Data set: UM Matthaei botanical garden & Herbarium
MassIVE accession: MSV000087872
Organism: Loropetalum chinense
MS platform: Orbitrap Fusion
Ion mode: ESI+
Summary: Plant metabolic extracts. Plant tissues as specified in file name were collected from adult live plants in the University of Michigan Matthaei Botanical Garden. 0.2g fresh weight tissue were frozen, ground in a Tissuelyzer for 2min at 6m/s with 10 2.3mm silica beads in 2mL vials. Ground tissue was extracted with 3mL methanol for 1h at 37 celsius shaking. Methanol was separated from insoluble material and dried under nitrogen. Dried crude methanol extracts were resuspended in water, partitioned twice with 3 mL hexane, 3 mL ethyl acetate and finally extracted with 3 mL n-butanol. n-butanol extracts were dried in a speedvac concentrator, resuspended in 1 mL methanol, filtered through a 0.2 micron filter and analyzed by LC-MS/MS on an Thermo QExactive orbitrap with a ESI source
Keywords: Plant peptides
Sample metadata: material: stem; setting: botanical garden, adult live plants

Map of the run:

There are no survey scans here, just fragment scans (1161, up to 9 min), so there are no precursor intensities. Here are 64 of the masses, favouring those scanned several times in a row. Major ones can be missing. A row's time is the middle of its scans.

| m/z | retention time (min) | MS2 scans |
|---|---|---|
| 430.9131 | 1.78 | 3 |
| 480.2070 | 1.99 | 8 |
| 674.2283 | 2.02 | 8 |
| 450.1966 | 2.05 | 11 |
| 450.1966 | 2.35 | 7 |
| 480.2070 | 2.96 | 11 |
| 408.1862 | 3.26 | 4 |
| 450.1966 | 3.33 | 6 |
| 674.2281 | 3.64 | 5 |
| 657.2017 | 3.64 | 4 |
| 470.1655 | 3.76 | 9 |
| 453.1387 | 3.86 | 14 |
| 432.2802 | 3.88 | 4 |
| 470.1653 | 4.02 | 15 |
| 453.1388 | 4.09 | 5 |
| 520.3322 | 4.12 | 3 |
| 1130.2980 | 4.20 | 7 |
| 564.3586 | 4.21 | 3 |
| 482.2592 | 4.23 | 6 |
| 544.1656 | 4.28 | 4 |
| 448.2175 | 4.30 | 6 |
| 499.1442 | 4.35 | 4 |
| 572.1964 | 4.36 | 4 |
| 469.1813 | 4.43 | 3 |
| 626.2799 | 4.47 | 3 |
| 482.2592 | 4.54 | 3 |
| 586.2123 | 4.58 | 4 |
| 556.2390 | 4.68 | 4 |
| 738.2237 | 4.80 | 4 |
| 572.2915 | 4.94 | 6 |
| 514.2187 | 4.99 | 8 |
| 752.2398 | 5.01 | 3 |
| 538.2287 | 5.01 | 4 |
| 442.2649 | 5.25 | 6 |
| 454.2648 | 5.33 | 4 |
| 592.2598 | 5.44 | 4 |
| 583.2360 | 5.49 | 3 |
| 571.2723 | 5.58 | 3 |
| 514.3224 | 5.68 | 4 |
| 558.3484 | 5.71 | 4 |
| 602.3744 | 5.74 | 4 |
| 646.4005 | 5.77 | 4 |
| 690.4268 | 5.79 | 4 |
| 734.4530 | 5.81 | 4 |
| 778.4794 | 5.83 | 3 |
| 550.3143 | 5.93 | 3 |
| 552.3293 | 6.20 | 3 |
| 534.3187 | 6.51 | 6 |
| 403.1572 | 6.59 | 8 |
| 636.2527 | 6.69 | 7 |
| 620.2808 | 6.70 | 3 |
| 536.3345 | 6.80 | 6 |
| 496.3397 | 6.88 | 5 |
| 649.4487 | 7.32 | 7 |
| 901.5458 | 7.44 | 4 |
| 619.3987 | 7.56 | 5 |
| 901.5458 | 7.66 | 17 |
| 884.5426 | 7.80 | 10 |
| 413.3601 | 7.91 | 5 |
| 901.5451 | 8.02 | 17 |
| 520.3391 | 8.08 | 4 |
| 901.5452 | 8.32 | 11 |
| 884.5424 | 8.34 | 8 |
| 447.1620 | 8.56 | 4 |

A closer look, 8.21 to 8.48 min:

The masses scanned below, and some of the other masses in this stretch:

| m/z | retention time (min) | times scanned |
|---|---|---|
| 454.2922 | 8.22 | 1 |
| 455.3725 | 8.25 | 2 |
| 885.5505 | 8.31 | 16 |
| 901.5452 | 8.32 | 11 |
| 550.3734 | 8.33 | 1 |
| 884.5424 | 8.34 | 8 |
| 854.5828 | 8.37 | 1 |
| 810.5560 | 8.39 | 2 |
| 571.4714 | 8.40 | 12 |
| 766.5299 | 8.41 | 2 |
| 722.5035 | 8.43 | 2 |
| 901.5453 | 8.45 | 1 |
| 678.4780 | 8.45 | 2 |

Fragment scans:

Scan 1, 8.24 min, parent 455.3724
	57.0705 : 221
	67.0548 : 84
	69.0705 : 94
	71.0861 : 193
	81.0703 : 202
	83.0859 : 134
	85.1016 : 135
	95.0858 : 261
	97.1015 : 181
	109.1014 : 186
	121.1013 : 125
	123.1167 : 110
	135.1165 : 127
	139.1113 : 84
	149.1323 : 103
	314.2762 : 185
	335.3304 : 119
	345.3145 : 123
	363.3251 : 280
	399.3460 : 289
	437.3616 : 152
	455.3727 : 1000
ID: Tentative composition C27H51O5+.
Annotated peaks:
57.0705 C4H9+
67.0548 C5H7+
69.0705 C5H9+
71.0861 C5H11+
81.0703 C6H9+
83.0859 C6H11+
85.1016 C6H13+
95.0858 C7H11+
97.1015 C7H13+
109.1014 C8H13+
121.1013 C9H13+
123.1167 C9H15+
135.1165 C10H15+
139.1113 C9H15O+
149.1323 C11H17+
335.3304 C23H43O+
345.3145 C24H41O+
363.3251 C24H43O2+
399.3460 C24H47O4+
437.3616 C27H49O4+
455.3727 C27H51O5+ precursor

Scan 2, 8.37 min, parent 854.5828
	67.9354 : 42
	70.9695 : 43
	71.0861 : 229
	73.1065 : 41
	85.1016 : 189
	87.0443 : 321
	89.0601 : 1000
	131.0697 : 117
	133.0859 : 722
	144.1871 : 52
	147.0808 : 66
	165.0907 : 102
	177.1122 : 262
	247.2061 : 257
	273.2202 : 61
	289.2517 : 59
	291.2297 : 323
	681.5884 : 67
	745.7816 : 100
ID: [M+NH4]+ of C43H80O15; a weak lead is CCCCCCCCCc1ccc(OCCOCCOCCOCCOCCOCCOCCOCCOCCOCCOCCOCCOCCOCCO)cc1 or something close to it.
Chance of each structure for C43H80O15 [M+NH4]+:
CCCCCCCCCc1ccc(OCCOCCOCCOCCOCCOCCOCCOCCOCCOCCOCCOCCOCCOCCO)cc1, p=33%
CCC(C)CCC(CC)c1ccc(OCCOCCOCCOCCOCCOCCOCCOCCOCCOCCOCCOCCOCCOCCO)cc1, p=6%
CCCCCCC(C)(C)c1ccc(OCCOCCOCCOCCOCCOCCOCCOCCOCCOCCOCCOCCOCCOCCO)cc1, p=4%
other, p=57%
Annotated peaks:
71.0861 C5H11+
85.1016 C6H13+
87.0443 C4H7O2+
89.0601 C4H9O2+
131.0697 C6H11O3+
133.0859 C6H13O3+
147.0808 C10H11O+
165.0907 C10H13O2+
177.1122 C8H17O4+
247.2061 C17H27O+
289.2517 C20H33O+

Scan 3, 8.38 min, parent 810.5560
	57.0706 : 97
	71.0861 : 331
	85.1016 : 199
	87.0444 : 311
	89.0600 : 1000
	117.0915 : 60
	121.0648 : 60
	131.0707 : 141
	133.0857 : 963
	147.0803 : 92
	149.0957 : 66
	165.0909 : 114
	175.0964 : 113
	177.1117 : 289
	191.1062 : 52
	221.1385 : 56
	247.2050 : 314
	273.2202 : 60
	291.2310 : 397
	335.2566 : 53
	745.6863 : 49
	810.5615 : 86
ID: [M+NH4]+ of C41H76O14; a weak lead is CCCCCCCCCc1ccc(OCCOCCOCCOCCOCCOCCOCCOCCOCCOCCOCCOCCOCCO)cc1 or something close to it.
Chance of each structure for C41H76O14 [M+NH4]+:
CCCCCCCCCc1ccc(OCCOCCOCCOCCOCCOCCOCCOCCOCCOCCOCCOCCOCCO)cc1, p=23%
CCCCCCC(C)(C)c1ccc(OCCOCCOCCOCCOCCOCCOCCOCCOCCOCCOCCOCCOCCO)cc1, p=5%
CCC(C)CCC(CC)c1ccc(OCCOCCOCCOCCOCCOCCOCCOCCOCCOCCOCCOCCOCCO)cc1, p=5%
CCCCCC(C)(CC)c1ccc(OCCOCCOCCOCCOCCOCCOCCOCCOCCOCCOCCOCCOCCO)cc1, p=3%
other, p=64%
Annotated peaks:
57.0706 C4H9+
71.0861 C5H11+
85.1016 C6H13+
87.0444 C4H7O2+
89.0600 C4H9O2+
117.0915 C6H13O2+
121.0648 C8H9O+
131.0707 C6H11O3+
133.0857 C6H13O3+
147.0803 C10H11O+
149.0957 C10H13O+
165.0909 C10H13O2+
175.0964 C8H15O4+
177.1117 C8H17O4+
191.1062 C12H15O2+
221.1385 C10H21O5+
247.2050 C17H27O+
291.2310 C19H31O2+
810.5615 C41H80NO14+ precursor

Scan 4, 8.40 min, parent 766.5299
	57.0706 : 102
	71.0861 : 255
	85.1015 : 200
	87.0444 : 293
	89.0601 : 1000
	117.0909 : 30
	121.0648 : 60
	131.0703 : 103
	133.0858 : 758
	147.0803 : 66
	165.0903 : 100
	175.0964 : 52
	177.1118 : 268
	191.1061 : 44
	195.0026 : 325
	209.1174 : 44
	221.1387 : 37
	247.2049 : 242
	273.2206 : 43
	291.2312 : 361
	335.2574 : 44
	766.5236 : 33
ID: [M+NH4]+ of C39H72O13; a weak lead is CCCCCCCCCc1ccc(OCCOCCOCCOCCOCCOCCOCCOCCOCCOCCOCCOCCO)cc1 or something close to it.
Chance of each structure for C39H72O13 [M+NH4]+:
CCCCCCCCCc1ccc(OCCOCCOCCOCCOCCOCCOCCOCCOCCOCCOCCOCCO)cc1, p=33%
CCCCCCC(C)(C)c1ccc(OCCOCCOCCOCCOCCOCCOCCOCCOCCOCCOCCOCCO)cc1, p=4%
other, p=63%
Annotated peaks:
57.0706 C4H9+
71.0861 C5H11+
85.1015 C6H13+
87.0444 C4H7O2+
89.0601 C4H9O2+
121.0648 C8H9O+
131.0703 C6H11O3+
133.0858 C6H13O3+
147.0803 C10H11O+
165.0903 C10H13O2+
175.0964 C8H15O4+
177.1118 C8H17O4+
191.1061 C12H15O2+
209.1174 C12H17O3+
247.2049 C17H27O+
273.2206 C19H29O+
291.2312 C19H31O2+
335.2574 C21H35O3+
766.5236 C39H76NO13+ precursor

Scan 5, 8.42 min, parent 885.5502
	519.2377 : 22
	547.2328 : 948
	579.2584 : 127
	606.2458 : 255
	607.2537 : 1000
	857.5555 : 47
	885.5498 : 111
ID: [M+H]+ of C55H72N4O6; a weak lead is Pheophytin-b, C=Cc1c(C)c2cc3nc(c4c5[nH]c(cc6nc(cc1[nH]2)C(C=O)=C6CC)c(C)c5C(=O)C4C(=O)OC)C(CCC(=O)OCC=C(C)CCCC(C)CCCC(C)CCCC(C)C)C3C or something close to it. Likely class: Tetrapyrroles and derivatives.
Annotated peaks:
547.2328 C33H31N4O4+
579.2584 C34H35N4O5+
606.2458 C35H34N4O6+•
607.2537 C35H35N4O6+
857.5555 C54H73N4O5+
885.5498 C55H73N4O6+ precursor

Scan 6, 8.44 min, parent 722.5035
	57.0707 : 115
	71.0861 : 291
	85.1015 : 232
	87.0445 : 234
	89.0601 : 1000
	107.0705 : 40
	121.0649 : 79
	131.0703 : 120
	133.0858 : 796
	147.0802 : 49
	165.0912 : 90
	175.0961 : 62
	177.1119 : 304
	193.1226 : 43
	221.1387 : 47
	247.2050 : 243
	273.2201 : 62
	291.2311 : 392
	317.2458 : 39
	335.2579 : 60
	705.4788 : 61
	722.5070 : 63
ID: [M+NH4]+ of C37H68O12; a weak lead is CCCCCCCCCc1ccc(OCCOCCOCCOCCOCCOCCOCCOCCOCCOCCOCCO)cc1 or something close to it.
Chance of each structure for C37H68O12 [M+NH4]+:
CCCCCCCCCc1ccc(OCCOCCOCCOCCOCCOCCOCCOCCOCCOCCOCCO)cc1, p=37%
CCCCCCC(C)(C)c1ccc(OCCOCCOCCOCCOCCOCCOCCOCCOCCOCCOCCO)cc1, p=11%
CCC(C)CCC(CC)c1ccc(OCCOCCOCCOCCOCCOCCOCCOCCOCCOCCOCCO)cc1, p=6%
other, p=46%
Annotated peaks:
57.0707 C4H9+
71.0861 C5H11+
85.1015 C6H13+
87.0445 C4H7O2+
89.0601 C4H9O2+
107.0705 C4H11O3+
121.0649 C8H9O+
131.0703 C6H11O3+
133.0858 C6H13O3+
147.0802 C10H11O+
165.0912 C10H13O2+
175.0961 C8H15O4+
177.1119 C8H17O4+
193.1226 C12H17O2+
221.1387 C10H21O5+
247.2050 C17H27O+
291.2311 C19H31O2+
335.2579 C21H35O3+
705.4788 C37H69O12+
722.5070 C37H72NO12+ precursor

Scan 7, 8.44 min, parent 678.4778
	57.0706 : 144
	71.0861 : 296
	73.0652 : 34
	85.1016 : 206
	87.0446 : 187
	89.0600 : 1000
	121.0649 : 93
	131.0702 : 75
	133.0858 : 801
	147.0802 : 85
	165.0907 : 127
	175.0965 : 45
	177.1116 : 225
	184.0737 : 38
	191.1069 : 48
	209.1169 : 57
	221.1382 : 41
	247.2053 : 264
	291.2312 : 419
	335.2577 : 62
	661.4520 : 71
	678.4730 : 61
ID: Ion C35H68NO11+, likely [M+NH4]+ of C35H64O11; structure open.
Chance of each structure for C35H64O11 [M+NH4]+:
CCCCCCCCCc1ccc(OCCOCCOCCOCCOCCOCCOCCOCCOCCOCCO)cc1, p=29%
CCCCCCC(C)(C)c1ccc(OCCOCCOCCOCCOCCOCCOCCOCCOCCOCCO)cc1, p=14%
CC(C)C(C)CC(C)(C)c1ccc(OCCOCCOCCOCCOCCOCCOCCOCCOCCOCCO)cc1, p=6%
CC(C)CCCCCCc1ccc(OCCOCCOCCOCCOCCOCCOCCOCCOCCOCCO)cc1, p=3%
other, p=48%
Annotated peaks:
57.0706 C4H9+
71.0861 C5H11+
85.1016 C6H13+
87.0446 C4H7O2+
89.0600 C4H9O2+
121.0649 C8H9O+
131.0702 C6H11O3+
133.0858 C6H13O3+
147.0802 C10H11O+
165.0907 C10H13O2+
175.0965 C8H15O4+
177.1116 C8H17O4+
191.1069 C12H15O2+
209.1169 C12H17O3+
221.1382 C10H21O5+
247.2053 C17H27O+
291.2312 C19H31O2+
335.2577 C21H35O3+
661.4520 C35H65O11+
678.4730 C35H68NO11+ precursor

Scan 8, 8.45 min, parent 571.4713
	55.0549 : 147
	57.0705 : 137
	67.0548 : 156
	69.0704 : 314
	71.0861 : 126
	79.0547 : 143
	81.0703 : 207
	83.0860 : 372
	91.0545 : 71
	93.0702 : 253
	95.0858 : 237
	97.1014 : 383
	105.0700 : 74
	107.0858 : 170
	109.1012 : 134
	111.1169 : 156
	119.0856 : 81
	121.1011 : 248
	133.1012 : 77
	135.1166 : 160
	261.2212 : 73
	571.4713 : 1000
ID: Tentative composition C37H63O4+.
Annotated peaks:
55.0549 C4H7+
57.0705 C4H9+
67.0548 C5H7+
69.0704 C5H9+
71.0861 C5H11+
79.0547 C6H7+
81.0703 C6H9+
83.0860 C6H11+
91.0545 C7H7+
93.0702 C7H9+
95.0858 C7H11+
97.1014 C7H13+
105.0700 C8H9+
107.0858 C8H11+
109.1012 C8H13+
111.1169 C8H15+
119.0856 C9H11+
121.1011 C9H13+
133.1012 C10H13+
135.1166 C10H15+
261.2212 C18H29O+
571.4713 C37H63O4+ precursor

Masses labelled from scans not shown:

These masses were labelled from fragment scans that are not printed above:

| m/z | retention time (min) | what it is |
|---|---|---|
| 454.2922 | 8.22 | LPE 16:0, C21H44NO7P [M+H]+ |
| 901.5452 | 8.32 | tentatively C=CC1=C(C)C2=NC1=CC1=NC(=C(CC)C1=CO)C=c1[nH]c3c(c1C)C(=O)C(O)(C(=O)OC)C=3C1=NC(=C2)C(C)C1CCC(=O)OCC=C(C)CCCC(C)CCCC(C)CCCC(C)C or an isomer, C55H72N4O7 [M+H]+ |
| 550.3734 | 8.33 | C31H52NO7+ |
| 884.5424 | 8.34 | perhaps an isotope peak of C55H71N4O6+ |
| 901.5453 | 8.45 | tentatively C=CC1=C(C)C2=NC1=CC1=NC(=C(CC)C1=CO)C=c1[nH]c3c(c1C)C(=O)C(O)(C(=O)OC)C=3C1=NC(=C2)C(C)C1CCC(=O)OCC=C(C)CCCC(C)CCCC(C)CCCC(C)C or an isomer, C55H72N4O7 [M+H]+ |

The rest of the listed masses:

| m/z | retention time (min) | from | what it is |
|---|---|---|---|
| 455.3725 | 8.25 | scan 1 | tentatively C27H51O5+ |
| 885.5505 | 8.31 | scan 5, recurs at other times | tentatively Pheophytin-b or an isomer, C55H72N4O6 [M+H]+ (perhaps background, or a peak's tail) |
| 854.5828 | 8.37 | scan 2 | tentatively CCCCCCCCCc1ccc(OCCOCCOCCOCCOCCOCCOCCOCCOCCOCCOCCOCCOCCOCCO)cc1 or an isomer, C43H80O15 [M+NH4]+, usually a lab contaminant |
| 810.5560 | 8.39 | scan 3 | tentatively CCCCCCCCCc1ccc(OCCOCCOCCOCCOCCOCCOCCOCCOCCOCCOCCOCCOCCO)cc1 or an isomer, C41H76O14 [M+NH4]+, usually a lab contaminant |
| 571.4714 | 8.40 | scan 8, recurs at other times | tentatively C37H63O4+ (perhaps background, or a peak's tail) |
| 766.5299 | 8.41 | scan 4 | tentatively CCCCCCCCCc1ccc(OCCOCCOCCOCCOCCOCCOCCOCCOCCOCCOCCOCCO)cc1 or an isomer, C39H72O13 [M+NH4]+, usually a lab contaminant |
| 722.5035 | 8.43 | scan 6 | tentatively CCCCCCCCCc1ccc(OCCOCCOCCOCCOCCOCCOCCOCCOCCOCCOCCO)cc1 or an isomer, C37H68O12 [M+NH4]+, usually a lab contaminant |
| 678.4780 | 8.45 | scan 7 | probably C35H64O11 [M+NH4]+ |